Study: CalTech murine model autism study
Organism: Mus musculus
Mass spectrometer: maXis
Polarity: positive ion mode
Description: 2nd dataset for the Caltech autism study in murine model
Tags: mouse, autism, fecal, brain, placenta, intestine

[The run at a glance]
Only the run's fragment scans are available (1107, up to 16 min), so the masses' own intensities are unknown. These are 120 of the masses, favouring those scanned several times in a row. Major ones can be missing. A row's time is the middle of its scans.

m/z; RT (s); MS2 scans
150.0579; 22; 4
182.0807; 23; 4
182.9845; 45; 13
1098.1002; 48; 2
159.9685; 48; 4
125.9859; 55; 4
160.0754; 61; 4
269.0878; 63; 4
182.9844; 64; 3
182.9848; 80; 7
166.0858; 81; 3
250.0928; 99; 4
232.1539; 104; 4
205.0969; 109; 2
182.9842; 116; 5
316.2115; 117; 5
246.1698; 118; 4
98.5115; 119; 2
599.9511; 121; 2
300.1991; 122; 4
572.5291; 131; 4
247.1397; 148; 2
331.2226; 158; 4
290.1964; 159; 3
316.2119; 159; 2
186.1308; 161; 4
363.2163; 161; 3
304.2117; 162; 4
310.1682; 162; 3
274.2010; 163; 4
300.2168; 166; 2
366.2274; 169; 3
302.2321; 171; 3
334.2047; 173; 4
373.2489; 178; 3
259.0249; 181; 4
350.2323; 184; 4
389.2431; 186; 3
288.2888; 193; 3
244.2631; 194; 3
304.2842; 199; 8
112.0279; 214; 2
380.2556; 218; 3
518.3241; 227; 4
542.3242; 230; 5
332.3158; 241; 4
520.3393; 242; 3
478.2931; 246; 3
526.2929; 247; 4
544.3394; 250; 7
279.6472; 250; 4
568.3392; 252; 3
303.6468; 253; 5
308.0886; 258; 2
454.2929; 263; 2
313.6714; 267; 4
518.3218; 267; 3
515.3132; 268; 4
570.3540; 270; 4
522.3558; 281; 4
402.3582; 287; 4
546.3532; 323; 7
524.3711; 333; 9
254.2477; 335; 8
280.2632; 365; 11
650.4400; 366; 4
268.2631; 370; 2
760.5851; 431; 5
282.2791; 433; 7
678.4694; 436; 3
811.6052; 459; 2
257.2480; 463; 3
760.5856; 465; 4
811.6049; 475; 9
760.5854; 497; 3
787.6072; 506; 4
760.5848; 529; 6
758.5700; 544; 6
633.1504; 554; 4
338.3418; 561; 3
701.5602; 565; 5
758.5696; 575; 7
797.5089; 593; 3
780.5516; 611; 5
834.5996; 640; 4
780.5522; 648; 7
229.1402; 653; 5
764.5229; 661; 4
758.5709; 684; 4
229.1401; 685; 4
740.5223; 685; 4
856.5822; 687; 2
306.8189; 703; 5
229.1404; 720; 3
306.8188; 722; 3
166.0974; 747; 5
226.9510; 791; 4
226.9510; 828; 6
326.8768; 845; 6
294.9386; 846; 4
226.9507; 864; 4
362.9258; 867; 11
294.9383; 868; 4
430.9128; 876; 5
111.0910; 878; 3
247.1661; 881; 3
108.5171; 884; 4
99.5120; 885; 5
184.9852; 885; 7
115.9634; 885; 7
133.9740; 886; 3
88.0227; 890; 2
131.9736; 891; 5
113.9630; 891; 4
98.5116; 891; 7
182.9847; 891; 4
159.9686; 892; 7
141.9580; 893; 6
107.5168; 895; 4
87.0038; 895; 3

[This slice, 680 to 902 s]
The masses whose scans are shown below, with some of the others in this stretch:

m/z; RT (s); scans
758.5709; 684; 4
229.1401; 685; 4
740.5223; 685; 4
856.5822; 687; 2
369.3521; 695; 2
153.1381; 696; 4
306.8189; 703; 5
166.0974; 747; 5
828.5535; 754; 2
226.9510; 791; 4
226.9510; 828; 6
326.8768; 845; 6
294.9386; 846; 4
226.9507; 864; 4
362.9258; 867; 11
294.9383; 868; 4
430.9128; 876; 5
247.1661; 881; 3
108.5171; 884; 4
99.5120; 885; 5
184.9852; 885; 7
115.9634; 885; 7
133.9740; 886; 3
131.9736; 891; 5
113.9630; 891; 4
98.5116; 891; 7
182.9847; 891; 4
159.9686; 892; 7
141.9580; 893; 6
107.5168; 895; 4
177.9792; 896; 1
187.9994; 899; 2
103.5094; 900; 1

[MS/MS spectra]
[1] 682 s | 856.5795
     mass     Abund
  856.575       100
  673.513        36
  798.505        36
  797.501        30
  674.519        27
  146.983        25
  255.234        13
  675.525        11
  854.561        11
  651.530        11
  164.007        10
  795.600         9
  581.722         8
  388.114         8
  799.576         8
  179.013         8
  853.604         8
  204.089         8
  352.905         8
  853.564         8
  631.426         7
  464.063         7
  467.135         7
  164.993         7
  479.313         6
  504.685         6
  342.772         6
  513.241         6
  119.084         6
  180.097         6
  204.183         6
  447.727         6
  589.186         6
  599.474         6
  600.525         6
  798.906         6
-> Tentative composition C48H84NNaO8P+.
Peak formulas, by exact mass: m/z 856.575 C48H84NNaO8P+ precursor | m/z 798.505 C44H74NNaO8P+ | m/z 797.501 C45H75NaO8P+ | m/z 674.519 C39H74NNaO4P+ | m/z 631.426 C32H65NaO8P+ | m/z 164.993 C2H7NaO5P+ | m/z 164.007 C2H8NNaO4P+ | m/z 146.983 C4H4O4P+ | m/z 119.084 C9H11+

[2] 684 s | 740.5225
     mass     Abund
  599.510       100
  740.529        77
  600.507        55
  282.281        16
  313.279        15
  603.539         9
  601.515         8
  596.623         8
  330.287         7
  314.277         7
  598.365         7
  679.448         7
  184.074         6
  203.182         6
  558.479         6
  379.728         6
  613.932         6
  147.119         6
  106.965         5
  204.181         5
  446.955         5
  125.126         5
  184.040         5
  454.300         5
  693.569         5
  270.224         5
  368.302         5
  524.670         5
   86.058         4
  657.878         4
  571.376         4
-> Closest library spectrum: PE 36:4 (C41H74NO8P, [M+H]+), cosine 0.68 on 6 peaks; too weak to name it.

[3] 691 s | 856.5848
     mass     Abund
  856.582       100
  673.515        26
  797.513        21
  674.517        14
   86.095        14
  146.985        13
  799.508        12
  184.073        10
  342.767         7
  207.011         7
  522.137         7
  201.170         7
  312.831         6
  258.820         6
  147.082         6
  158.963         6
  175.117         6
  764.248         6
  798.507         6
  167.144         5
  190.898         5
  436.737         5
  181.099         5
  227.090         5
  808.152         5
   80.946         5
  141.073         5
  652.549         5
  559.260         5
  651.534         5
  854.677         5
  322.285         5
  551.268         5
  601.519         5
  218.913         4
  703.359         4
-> A weak lead: PC O-40:7;O, C48H84NO8P, [M+Na]+.
Peak formulas, by exact mass: m/z 856.582 C48H84NNaO8P+ precursor | m/z 798.507 C44H74NNaO8P+ | m/z 797.513 C45H75NaO8P+ | m/z 167.144 C11H19O+ | m/z 146.985 C4H4O4P+ | m/z 86.095 C5H12N+

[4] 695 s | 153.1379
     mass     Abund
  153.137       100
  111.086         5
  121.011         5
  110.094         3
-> Tentative composition C9H17N2+. A better scan would help confirm this.

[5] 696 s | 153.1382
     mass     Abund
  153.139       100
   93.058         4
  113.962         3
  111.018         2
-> Tentative composition C9H17N2+.

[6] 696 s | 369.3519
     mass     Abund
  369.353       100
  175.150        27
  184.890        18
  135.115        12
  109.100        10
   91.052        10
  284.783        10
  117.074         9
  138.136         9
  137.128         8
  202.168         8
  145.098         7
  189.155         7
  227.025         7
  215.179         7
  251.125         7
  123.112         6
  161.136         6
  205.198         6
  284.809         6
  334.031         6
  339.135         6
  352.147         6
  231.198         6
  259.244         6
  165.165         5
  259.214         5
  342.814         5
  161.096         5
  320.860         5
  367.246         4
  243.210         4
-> Ion formula C27H45+; adduct and structure open. A better scan would help confirm this.

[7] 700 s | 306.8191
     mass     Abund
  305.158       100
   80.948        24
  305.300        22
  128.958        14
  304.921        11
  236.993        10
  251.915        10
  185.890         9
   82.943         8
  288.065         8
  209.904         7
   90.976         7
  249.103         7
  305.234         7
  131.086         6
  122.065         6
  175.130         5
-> Reads as inorganic or metal-containing ion. A better scan would help confirm this.

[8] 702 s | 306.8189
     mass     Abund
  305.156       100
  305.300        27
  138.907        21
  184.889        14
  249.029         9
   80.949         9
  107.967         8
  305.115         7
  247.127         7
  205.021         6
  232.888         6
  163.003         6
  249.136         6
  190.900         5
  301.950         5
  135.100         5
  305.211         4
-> Reads as inorganic or metal-containing ion. A better scan would help confirm this.

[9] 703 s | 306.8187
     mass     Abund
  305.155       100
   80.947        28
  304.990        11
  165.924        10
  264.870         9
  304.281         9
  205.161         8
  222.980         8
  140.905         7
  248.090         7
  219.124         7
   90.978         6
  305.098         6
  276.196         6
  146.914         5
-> Reads as inorganic or metal-containing ion. A better scan would help confirm this.

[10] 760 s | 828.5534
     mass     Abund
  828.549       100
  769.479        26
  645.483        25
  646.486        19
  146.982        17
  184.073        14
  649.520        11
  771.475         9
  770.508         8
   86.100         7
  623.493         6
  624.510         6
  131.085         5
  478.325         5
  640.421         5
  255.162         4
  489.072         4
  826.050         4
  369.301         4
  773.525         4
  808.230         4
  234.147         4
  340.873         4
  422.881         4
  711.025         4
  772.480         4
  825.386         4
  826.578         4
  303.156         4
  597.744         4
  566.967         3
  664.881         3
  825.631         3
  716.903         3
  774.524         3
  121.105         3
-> Tentative composition C46H80NNaO8P+. Likely class: Glycerophospholipids.
Peak formulas, by exact mass: m/z 828.549 C46H80NNaO8P+ precursor | m/z 769.479 C43H71NaO8P+ | m/z 369.301 C22H41O4+ | m/z 146.982 C2H5NaO4P+ | m/z 131.085 C10H11+

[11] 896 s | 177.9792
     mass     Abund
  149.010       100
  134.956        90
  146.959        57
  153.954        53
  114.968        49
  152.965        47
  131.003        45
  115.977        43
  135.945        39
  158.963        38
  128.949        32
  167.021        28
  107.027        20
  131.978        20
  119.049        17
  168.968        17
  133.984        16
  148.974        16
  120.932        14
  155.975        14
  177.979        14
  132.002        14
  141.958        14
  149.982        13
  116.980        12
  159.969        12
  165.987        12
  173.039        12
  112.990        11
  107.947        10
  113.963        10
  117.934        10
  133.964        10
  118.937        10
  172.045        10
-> Neutral losses: 2 H2O to 141.958, CH2O2 + H2O to 113.963.

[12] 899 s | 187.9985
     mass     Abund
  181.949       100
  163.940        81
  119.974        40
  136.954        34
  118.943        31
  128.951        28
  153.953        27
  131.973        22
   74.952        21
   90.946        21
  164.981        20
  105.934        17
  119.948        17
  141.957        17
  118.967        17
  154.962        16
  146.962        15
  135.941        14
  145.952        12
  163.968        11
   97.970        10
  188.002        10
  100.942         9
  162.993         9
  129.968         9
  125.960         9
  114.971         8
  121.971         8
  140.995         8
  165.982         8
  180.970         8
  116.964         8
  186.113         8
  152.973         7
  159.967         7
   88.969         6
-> Neutral losses: C3H6 to 145.952, C2H6O to 141.957.

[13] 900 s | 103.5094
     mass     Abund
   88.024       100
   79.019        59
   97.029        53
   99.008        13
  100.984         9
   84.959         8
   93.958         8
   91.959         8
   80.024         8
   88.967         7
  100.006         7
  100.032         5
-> Not annotated.

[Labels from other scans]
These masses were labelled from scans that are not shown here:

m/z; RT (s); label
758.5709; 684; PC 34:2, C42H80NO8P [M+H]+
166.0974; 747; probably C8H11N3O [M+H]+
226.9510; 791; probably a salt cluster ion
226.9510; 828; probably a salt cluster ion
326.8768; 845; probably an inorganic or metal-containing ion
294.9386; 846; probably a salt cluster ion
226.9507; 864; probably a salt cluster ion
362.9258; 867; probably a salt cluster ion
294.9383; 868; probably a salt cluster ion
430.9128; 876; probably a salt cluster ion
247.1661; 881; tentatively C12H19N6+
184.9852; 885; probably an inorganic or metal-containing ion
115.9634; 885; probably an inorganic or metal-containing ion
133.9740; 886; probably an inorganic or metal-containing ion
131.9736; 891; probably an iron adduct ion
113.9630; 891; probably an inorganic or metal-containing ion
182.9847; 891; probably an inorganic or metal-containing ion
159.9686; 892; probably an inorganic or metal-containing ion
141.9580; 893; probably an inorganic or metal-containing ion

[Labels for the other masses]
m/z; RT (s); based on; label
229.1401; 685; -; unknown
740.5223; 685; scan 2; unknown
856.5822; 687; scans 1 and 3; tentatively PC O-40:7;O, C48H84NO8P [M+Na]+
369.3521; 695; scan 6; probably C27H45+
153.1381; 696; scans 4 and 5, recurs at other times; tentatively C9H17N2+ (perhaps background, or a peak's tail)
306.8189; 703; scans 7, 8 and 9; probably an inorganic or metal-containing ion
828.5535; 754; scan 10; tentatively C46H80NNaO8P+
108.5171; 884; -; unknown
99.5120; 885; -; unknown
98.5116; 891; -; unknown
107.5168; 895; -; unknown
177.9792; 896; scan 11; unknown
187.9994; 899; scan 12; unknown
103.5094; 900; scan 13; unknown